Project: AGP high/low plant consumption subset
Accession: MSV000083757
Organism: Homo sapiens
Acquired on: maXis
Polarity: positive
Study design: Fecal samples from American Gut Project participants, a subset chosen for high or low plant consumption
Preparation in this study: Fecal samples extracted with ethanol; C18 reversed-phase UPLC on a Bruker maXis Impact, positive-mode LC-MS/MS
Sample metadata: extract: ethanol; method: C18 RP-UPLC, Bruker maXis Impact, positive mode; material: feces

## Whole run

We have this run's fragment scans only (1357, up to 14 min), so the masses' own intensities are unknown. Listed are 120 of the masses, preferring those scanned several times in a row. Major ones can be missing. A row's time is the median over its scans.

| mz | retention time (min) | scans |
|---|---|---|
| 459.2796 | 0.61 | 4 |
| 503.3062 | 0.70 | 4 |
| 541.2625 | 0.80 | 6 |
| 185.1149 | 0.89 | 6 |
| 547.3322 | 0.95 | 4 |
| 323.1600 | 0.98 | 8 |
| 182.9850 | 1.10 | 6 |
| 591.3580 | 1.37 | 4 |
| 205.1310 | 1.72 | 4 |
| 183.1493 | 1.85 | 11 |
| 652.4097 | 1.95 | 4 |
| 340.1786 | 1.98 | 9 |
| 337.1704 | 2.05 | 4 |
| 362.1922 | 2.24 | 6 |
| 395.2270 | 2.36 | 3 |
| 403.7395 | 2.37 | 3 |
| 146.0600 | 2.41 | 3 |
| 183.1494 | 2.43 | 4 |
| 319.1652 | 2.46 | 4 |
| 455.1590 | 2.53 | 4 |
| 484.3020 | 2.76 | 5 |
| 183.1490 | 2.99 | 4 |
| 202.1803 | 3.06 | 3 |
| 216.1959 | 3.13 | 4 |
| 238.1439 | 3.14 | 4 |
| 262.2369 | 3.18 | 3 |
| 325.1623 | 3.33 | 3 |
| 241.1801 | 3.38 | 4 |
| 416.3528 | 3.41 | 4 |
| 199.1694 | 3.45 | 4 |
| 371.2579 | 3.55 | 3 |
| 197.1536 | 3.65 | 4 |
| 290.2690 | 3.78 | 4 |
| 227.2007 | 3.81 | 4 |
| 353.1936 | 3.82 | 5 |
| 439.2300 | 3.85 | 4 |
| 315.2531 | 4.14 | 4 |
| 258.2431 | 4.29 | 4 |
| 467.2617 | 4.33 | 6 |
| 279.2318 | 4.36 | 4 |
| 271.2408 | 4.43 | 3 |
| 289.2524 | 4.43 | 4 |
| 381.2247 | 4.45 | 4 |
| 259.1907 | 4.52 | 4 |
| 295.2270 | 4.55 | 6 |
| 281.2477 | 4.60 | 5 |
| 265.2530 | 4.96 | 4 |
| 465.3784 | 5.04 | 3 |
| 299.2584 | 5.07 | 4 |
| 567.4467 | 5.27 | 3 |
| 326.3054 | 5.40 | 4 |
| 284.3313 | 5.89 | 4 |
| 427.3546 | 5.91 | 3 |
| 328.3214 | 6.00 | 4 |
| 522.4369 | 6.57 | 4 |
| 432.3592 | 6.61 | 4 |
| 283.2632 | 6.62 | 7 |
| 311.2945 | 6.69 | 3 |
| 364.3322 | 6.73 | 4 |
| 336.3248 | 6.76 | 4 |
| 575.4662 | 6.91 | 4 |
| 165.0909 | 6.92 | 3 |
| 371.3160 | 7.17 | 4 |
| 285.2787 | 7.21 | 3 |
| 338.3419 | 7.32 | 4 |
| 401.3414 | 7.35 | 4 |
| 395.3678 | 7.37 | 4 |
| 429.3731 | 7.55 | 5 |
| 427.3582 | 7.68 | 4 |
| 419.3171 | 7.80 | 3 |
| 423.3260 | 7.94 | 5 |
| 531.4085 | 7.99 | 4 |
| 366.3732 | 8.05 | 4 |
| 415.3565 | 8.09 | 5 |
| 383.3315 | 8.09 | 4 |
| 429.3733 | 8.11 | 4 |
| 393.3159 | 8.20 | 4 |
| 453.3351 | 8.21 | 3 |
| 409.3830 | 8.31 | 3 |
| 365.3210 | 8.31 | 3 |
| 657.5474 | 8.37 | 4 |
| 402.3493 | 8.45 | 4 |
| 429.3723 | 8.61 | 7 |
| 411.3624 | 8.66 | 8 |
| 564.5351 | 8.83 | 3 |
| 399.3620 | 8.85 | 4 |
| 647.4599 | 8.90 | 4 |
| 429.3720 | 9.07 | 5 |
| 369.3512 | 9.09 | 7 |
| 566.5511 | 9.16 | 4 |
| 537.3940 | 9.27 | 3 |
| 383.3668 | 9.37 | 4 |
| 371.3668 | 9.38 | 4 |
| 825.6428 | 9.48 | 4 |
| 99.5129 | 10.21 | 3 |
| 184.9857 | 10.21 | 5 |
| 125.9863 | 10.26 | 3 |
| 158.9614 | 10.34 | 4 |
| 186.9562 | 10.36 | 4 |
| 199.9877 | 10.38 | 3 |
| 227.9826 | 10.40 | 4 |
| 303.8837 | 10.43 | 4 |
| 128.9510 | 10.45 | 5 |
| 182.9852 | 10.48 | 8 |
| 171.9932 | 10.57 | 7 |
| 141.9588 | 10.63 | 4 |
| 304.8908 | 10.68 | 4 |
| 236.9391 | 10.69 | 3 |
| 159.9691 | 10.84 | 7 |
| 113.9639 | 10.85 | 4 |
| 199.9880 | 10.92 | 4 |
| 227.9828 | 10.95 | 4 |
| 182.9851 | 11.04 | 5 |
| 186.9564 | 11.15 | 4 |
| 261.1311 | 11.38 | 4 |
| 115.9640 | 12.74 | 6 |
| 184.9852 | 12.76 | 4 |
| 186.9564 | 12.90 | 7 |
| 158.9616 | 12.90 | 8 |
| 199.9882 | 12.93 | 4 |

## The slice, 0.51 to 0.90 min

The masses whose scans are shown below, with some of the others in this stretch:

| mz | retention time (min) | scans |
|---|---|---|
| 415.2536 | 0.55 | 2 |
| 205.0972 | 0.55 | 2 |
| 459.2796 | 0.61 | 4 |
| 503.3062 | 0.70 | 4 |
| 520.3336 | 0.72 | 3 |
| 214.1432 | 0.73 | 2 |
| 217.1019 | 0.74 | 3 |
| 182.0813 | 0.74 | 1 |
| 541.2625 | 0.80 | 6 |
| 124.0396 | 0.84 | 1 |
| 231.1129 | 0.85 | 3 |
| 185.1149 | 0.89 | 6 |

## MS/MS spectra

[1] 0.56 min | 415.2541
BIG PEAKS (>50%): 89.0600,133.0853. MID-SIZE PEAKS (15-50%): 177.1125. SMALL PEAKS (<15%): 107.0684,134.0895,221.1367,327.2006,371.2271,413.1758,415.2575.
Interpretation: Ion C18H39O10+, likely [M+H]+ of C18H38O10; structure open. Estimated probability 0.97. Likely class: Organooxygen compounds.
Annotated peaks: 89.0600 C4H9O2+; 133.0853 C6H13O3+; 177.1125 C8H17O4+; 371.2271 C16H35O9+ (loss of C2H4O); 415.2575 C18H39O10+ (precursor)

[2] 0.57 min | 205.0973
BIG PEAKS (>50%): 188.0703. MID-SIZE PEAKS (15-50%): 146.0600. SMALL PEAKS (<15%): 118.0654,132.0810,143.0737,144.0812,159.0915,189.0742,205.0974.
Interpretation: [M+H]+ of Tryptophan (C11H12N2O2); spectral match. NC(Cc1c[nH]c2ccccc12)C(=O)O The spectrum does not separate it from O=C(O)CNCc1c[nH]c2ccccc12. Class: Indoles and derivatives.
Annotated peaks: 118.0654 C8H8N+ (loss of C3H5NO2); 132.0810 C9H10N+ (loss of C2H3NO2); 144.0812 C10H10N+ (loss of CH3NO2); 146.0600 C9H8NO+ (loss of C2H5NO); 159.0915 C10H11N2+ (loss of CH2O2); 188.0703 C11H10NO2+ (loss of NH3); 205.0974 C11H13N2O2+ (precursor)

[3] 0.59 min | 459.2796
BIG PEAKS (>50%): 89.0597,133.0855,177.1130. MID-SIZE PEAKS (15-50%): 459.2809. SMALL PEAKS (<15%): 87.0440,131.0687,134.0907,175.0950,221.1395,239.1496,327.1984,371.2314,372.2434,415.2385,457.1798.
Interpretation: Level 3: C20H42O11 | [M+H]+ | decaethylene glycol or isomer | C(COCCOCCOCCOCCO)OCCOCCOCCOCCOCCO. (Organic oxygen compounds / Organooxygen compounds).
Annotated peaks: 87.0440 C4H7O2+; 89.0597 C4H9O2+; 133.0855 C6H13O3+; 177.1130 C8H17O4+; 221.1395 C10H21O5+; 239.1496 C10H23O6+; 459.2809 C20H43O11+ (precursor)

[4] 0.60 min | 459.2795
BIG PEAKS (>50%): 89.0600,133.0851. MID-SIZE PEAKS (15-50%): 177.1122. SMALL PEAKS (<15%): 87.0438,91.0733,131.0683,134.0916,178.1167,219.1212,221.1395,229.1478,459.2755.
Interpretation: Likely decaethylene glycol, OCCOCCOCCOCCOCCOCCOCCOCCOCCOCCO (C20H42O11, [M+H]+). This scan alone may not settle the call. Estimated probability 0.74.
Possible structures for C20H42O11 [M+H]+ (probability): 74% decaethylene glycol, OCCOCCOCCOCCOCCOCCOCCOCCOCCOCCO; 26% something else
Annotated peaks: 87.0438 C4H7O2+; 89.0600 C4H9O2+ from *CCOCCO; 133.0851 C6H13O3+ from *CCOCCOCCO; 177.1122 C8H17O4+ from *CCOCCOCCOCCO; 221.1395 C10H21O5+ from *CCOCCOCCOCCOCCO; 459.2755 C20H43O11+ (precursor)

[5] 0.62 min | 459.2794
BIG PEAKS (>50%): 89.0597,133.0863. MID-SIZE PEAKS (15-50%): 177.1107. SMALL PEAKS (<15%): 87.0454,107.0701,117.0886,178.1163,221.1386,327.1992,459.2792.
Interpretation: Likely decaethylene glycol, OCCOCCOCCOCCOCCOCCOCCOCCOCCOCCO (C20H42O11, [M+H]+). This scan alone may not settle the call. Estimated probability 0.74.
Possible structures for C20H42O11 [M+H]+ (probability): 74% decaethylene glycol, OCCOCCOCCOCCOCCOCCOCCOCCOCCOCCO; 26% something else
Annotated peaks: 89.0597 C4H9O2+ from *CCOCCO; 107.0701 C4H11O3+ from *OCCOCCO; 133.0863 C6H13O3+ from *CCOCCOCCO; 221.1386 C10H21O5+ from *CCOCCOCCOCCOCCO; 459.2792 C20H43O11+ (precursor)

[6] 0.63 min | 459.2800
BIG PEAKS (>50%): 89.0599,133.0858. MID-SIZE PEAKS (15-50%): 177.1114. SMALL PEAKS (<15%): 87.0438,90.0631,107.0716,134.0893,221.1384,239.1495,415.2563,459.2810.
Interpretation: [M+H]+ of C20H42O11; best candidate, uncertain: decaethylene glycol, OCCOCCOCCOCCOCCOCCOCCOCCOCCOCCO. Estimated probability 0.56. Likely class: Organooxygen compounds.
Possible structures for C20H42O11 [M+H]+ (probability): 56% decaethylene glycol, OCCOCCOCCOCCOCCOCCOCCOCCOCCOCCO; 44% something else
Annotated peaks: 89.0599 C4H9O2+; 133.0858 C6H13O3+; 177.1114 C8H17O4+; 221.1384 C10H21O5+; 459.2810 C20H43O11+ (precursor)

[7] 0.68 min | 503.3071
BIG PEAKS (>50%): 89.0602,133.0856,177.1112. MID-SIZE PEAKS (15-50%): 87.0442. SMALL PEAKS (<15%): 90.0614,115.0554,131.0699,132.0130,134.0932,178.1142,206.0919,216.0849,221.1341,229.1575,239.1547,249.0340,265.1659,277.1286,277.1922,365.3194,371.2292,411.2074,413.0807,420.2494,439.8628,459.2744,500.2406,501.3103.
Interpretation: [M+H]+ of C22H46O12; best candidate, uncertain: undecaethylene glycol, OCCOCCOCCOCCOCCOCCOCCOCCOCCOCCOCCO. Estimated probability 0.65. Likely class: Organooxygen compounds.
Possible structures for C22H46O12 [M+H]+ (probability): 65% undecaethylene glycol, OCCOCCOCCOCCOCCOCCOCCOCCOCCOCCOCCO; 35% something else
Annotated peaks: 87.0442 C4H7O2+; 89.0602 C4H9O2+; 131.0699 C6H11O3+; 133.0856 C6H13O3+; 265.1659 C12H25O6+; 371.2292 C16H35O9+

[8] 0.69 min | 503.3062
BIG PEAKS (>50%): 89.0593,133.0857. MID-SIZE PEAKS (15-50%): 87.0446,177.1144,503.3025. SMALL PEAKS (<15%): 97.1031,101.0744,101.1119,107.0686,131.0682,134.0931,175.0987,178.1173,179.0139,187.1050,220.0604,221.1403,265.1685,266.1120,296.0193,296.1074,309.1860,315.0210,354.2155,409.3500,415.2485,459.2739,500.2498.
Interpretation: Best ion formula, uncertain: C22H47O12+. This ion alone may not settle the call. Estimated probability 0.72.
Annotated peaks: 87.0446 C4H7O2+; 89.0593 C4H9O2+; 133.0857 C6H13O3+; 503.3025 C22H47O12+ (precursor)

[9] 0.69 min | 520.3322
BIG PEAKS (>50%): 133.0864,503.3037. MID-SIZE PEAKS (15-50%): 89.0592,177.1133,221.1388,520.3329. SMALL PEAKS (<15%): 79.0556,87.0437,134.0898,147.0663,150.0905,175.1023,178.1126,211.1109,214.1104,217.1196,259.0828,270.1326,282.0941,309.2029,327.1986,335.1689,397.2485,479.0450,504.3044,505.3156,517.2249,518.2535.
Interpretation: Appears at about the same time as scan 7, and together they fit one molecule, C22H46O12, as [M+H]+ there and [M+NH4]+ here. So this ion is probably C22H50NO12+.
Annotated peaks: 87.0437 C4H7O2+; 89.0592 C4H9O2+; 133.0864 C6H13O3+; 150.0905 C9H12NO+; 177.1133 C8H17O4+; 211.1109 C15H15O+; 221.1388 C10H21O5+; 270.1326 C13H20NO5+; 520.3329 C22H50NO12+ (precursor)

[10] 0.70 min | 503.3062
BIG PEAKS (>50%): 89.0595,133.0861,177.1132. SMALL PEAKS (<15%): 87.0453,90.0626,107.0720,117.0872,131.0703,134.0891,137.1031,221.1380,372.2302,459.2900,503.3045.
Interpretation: Best ion formula, uncertain: C22H47O12+. This ion alone may not settle the call. Estimated probability 0.73.
Annotated peaks: 89.0595 C4H9O2+; 131.0703 C6H11O3+; 133.0861 C6H13O3+; 177.1132 C8H17O4+; 221.1380 C10H21O5+; 503.3045 C22H47O12+ (precursor)

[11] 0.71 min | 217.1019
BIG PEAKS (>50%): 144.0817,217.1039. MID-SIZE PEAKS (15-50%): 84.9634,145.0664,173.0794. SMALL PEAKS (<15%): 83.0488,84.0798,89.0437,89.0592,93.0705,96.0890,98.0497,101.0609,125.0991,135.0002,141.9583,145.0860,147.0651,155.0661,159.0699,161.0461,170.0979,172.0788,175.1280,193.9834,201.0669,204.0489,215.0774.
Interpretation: Low-mass fragments fit 93.0705 C7H9+, 89.0592 C4H9O2+. Commonly read as 89.0592 (polyethylene glycol unit), though other structures fit.

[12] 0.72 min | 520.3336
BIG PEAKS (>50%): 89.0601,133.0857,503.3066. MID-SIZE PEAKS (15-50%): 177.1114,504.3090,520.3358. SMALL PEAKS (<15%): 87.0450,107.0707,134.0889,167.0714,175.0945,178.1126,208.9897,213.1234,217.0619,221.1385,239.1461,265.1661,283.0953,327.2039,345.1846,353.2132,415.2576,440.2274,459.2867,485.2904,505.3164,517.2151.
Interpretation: Elutes with scan 7, and the two masses fit one molecule, C22H46O12, as [M+H]+ there and [M+NH4]+ here. [M+NH4]+ of C22H46O12; best candidate, uncertain: undecaethylene glycol, OCCOCCOCCOCCOCCOCCOCCOCCOCCOCCOCCO. Estimated probability 0.54. Likely class: Organooxygen compounds.
Possible structures for C22H46O12 [M+NH4]+ (probability): 54% undecaethylene glycol, OCCOCCOCCOCCOCCOCCOCCOCCOCCOCCOCCO; 46% something else
Annotated peaks: 87.0450 C4H7O2+; 89.0601 C4H9O2+; 107.0707 C4H11O3+; 133.0857 C6H13O3+; 167.0714 C9H11O3+; 177.1114 C8H17O4+; 221.1385 C10H21O5+; 265.1661 C12H25O6+; 503.3066 C22H47O12+ (loss of NH3); 520.3358 C22H50NO12+ (precursor)

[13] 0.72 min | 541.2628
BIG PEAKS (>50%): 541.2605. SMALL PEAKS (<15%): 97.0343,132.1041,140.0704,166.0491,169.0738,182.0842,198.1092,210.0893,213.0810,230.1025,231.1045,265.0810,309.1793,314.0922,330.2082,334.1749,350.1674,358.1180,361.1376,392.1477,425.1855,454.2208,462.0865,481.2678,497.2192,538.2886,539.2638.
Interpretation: Best ion formula, uncertain: C22H46KO12+. This ion alone may not settle the call.

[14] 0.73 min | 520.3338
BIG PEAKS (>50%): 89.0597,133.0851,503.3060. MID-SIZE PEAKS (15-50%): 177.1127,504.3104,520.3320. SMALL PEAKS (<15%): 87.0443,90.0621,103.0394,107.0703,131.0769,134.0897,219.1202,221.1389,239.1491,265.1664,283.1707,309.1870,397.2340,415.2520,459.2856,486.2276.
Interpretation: Comes out with scan 7, and together they fit one molecule, C22H46O12, as [M+H]+ there and [M+NH4]+ here. [M+NH4]+ of C22H46O12; best candidate, uncertain: undecaethylene glycol, OCCOCCOCCOCCOCCOCCOCCOCCOCCOCCOCCO. Estimated probability 0.55. Likely class: Organooxygen compounds.
Possible structures for C22H46O12 [M+NH4]+ (probability): 55% undecaethylene glycol, OCCOCCOCCOCCOCCOCCOCCOCCOCCOCCOCCO; 45% something else
Annotated peaks: 87.0443 C4H7O2+; 89.0597 C4H9O2+; 103.0394 C4H7O3+; 133.0851 C6H13O3+; 177.1127 C8H17O4+; 221.1389 C10H21O5+; 265.1664 C15H23NO3+•; 283.1707 C19H23O2+; 503.3060 C22H47O12+ (loss of NH3); 520.3320 C22H50NO12+ (precursor)

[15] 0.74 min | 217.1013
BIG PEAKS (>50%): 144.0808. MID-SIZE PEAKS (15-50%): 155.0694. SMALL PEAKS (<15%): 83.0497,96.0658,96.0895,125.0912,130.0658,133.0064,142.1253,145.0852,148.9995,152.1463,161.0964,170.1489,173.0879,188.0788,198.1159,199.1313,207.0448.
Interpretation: Low-mass fragments fit 83.0497 C5H7O+.

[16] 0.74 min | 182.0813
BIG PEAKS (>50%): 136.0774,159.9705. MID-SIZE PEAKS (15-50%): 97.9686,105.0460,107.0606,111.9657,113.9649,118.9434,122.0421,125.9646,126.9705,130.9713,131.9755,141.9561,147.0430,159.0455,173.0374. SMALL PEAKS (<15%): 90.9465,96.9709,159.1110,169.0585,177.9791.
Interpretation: Best ion formula, uncertain: C9H12NO3+. Some main peaks are unassigned, so the spectrum may be mixed.

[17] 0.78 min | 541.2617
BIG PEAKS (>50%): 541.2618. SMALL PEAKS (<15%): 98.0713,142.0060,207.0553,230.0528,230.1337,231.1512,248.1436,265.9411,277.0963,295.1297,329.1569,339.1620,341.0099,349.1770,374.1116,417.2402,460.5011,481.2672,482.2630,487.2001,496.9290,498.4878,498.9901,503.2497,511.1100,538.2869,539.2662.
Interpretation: Best ion formula, uncertain: C22H46KO12+. This ion alone may not settle the call.

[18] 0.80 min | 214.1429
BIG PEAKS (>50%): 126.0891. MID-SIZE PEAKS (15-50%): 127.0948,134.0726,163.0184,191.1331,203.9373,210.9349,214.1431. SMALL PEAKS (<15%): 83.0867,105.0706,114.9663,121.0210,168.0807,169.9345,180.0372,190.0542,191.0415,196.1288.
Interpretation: Best ion formula, uncertain: C11H20NO3+. The call may need more than this one scan. Some main peaks are unassigned, so the spectrum may be mixed.

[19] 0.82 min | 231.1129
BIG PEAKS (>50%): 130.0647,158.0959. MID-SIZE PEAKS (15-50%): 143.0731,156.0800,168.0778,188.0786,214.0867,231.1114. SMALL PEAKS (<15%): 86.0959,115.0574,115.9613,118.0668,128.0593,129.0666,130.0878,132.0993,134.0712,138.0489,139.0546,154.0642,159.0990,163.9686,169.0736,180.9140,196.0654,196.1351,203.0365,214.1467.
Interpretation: Ion formula C13H15N2O2+; adduct and structure open. Estimated probability 1.00.
Possible structures for C13H14N2O2 [M+H]+ (probability): 21% Tetrahydroharman-3-carboxylic acid, CC1NC(C(=O)O)Cc2c1[nH]c1ccccc21; 79% something else
Annotated peaks: 129.0666 C5H9N2O2+; 130.0647 C9H8N+; 139.0546 C11H7+ (loss of C2H8N2O2); 143.0731 C10H9N+•; 156.0800 C11H10N+ (loss of C2H5NO2); 158.0959 C11H12N+ (loss of C2H3NO2); 214.0867 C13H12NO2+ (loss of NH3); 231.1114 C13H15N2O2+ (precursor)

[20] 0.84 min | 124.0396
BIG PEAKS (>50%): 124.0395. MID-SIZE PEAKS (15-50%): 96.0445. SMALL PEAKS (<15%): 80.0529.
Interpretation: Likely nicotinic acid, O=C(O)c1cccnc1 (C6H5NO2, [M+H]+). Estimated probability 0.76. Likely class: Pyridines and derivatives.
Possible structures for C6H5NO2 [M+H]+ (probability): 76% nicotinic acid, O=C(O)c1cccnc1; 10% Isonicotinic acid, O=C(O)c1ccncc1; 14% something else
Annotated peaks: 96.0445 C5H6NO+ (loss of CO); 124.0395 C6H6NO2+ (precursor)

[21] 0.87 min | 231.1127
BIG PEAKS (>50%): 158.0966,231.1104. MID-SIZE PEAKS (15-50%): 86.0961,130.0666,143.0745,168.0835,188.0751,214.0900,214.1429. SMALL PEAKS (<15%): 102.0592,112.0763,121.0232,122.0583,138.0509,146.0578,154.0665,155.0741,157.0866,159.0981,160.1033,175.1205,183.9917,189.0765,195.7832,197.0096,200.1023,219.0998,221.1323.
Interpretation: Low-mass fragments fit 158.0966 C11H12N+, 157.0866 C8H13O3+, 112.0763 C6H10NO+.

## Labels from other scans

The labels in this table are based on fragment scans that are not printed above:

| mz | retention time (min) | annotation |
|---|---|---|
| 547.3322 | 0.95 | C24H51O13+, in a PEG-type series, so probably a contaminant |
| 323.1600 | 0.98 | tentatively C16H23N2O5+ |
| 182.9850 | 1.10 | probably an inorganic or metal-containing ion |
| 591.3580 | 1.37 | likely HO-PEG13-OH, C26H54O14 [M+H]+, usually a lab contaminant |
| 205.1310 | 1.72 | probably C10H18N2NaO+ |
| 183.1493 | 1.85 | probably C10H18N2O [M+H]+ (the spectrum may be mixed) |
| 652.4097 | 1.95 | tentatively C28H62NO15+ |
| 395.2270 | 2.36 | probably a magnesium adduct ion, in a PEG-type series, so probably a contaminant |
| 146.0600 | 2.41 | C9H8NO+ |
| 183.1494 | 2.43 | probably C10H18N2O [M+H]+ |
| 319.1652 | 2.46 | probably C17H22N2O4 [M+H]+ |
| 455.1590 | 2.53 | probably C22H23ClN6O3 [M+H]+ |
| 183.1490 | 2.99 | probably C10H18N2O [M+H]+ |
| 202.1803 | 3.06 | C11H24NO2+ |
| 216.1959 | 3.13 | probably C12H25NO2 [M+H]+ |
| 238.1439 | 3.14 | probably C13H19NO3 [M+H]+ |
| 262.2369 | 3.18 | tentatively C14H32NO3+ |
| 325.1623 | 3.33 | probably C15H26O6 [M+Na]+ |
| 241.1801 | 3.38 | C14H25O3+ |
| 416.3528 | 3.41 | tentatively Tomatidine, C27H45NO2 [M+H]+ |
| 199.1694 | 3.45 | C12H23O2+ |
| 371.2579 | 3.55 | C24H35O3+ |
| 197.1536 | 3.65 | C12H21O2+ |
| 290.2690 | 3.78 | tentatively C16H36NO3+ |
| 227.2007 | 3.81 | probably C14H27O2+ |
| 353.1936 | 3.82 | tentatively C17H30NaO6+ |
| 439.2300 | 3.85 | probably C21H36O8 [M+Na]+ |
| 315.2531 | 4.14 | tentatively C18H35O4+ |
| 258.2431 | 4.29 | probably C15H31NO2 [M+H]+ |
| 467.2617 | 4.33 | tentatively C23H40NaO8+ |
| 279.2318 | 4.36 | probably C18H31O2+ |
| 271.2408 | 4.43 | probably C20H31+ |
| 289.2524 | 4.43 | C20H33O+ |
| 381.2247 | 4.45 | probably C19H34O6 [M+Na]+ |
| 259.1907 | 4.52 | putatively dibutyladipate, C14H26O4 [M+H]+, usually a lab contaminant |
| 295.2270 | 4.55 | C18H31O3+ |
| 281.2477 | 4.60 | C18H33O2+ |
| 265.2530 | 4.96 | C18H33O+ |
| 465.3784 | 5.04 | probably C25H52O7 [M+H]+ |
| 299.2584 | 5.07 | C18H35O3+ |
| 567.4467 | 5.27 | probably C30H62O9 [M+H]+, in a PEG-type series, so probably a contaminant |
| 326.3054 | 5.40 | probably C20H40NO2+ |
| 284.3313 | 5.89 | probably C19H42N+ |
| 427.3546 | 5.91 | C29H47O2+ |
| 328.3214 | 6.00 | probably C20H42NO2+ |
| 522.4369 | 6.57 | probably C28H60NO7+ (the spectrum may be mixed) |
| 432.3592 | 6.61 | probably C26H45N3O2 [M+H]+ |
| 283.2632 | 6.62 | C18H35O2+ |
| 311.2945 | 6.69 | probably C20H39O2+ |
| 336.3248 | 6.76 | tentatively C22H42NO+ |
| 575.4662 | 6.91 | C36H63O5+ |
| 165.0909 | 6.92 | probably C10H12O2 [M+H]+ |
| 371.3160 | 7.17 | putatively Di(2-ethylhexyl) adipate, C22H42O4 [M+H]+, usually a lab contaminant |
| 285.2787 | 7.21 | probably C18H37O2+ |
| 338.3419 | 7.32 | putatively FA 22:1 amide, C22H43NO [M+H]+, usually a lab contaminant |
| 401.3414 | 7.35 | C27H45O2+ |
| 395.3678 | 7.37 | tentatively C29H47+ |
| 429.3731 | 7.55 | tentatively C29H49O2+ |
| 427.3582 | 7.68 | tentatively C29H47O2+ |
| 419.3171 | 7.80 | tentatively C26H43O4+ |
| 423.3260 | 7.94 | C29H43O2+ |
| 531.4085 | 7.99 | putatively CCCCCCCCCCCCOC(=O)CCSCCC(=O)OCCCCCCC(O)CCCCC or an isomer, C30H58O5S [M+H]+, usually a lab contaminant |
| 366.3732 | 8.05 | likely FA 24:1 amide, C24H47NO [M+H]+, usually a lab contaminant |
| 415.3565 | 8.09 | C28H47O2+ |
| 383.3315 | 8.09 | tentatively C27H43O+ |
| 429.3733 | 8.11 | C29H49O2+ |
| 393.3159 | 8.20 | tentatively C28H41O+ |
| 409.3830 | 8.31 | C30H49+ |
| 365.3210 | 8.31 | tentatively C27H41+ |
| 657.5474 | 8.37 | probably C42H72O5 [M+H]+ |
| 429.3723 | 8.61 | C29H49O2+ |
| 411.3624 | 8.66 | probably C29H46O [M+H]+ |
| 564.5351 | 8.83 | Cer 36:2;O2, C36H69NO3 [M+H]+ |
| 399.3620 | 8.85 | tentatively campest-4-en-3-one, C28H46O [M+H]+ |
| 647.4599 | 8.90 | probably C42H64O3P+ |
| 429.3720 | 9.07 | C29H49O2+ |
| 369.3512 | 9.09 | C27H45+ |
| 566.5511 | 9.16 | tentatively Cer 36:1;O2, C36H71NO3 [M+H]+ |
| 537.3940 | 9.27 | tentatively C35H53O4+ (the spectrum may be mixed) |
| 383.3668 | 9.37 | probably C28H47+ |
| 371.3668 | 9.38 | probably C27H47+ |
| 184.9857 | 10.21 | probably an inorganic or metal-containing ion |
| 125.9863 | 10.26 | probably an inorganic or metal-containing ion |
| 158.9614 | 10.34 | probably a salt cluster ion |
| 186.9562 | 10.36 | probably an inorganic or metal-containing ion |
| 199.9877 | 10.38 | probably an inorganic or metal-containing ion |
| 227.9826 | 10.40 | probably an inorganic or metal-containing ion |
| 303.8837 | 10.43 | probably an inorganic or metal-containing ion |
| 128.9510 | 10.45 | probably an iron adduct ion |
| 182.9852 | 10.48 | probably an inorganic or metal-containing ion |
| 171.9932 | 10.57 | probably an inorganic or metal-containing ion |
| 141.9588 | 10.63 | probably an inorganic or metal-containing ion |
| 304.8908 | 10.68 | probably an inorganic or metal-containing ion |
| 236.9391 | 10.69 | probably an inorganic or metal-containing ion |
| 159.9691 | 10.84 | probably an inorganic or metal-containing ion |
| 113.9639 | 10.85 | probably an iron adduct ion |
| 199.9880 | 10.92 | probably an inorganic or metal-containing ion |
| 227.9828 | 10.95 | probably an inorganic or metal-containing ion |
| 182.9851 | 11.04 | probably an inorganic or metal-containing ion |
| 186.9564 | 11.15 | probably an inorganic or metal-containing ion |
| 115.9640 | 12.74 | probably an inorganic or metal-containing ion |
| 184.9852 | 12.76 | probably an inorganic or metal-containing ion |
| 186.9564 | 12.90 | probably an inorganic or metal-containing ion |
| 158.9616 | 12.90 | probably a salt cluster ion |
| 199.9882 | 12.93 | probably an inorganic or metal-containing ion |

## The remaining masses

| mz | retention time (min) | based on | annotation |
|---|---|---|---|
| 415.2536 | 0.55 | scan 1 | probably C18H38O10 [M+H]+, in a PEG-type series, so probably a contaminant |
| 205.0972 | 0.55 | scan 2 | putatively Tryptophan or an isomer, C11H12N2O2 [M+H]+ |
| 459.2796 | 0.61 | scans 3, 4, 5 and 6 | likely decaethylene glycol, C20H42O11 [M+H]+, usually a lab contaminant |
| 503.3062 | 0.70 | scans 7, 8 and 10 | tentatively undecaethylene glycol, C22H46O12 [M+H]+, usually a lab contaminant |
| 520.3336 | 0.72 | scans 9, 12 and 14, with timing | probably [M+NH4]+ of the molecule that gives 503.3062 (tentatively undecaethylene glycol), usually a lab contaminant |
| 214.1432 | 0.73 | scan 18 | tentatively C11H20NO3+ (the spectrum may be mixed) |
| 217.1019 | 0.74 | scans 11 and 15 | unknown |
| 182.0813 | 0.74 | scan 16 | tentatively C9H12NO3+ (the spectrum may be mixed) |
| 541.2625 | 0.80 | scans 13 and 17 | tentatively C22H46KO12+ |
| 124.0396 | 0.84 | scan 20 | likely nicotinic acid, C6H5NO2 [M+H]+ |
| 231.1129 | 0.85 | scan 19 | C13H15N2O2+ |
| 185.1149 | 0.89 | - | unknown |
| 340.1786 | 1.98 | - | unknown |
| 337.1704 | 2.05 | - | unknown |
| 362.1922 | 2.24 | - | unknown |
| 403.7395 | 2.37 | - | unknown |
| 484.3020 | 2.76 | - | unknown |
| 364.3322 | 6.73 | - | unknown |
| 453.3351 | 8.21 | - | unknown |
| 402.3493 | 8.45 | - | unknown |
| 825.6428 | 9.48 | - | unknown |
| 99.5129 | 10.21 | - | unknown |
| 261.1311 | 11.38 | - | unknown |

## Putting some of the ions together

- At 0.70 min, 2 masses probably come from one molecule, tentatively undecaethylene glycol (C22H46O12), usually a lab contaminant: 503.3062 [M+H]+ and 520.3336 [M+NH4]+.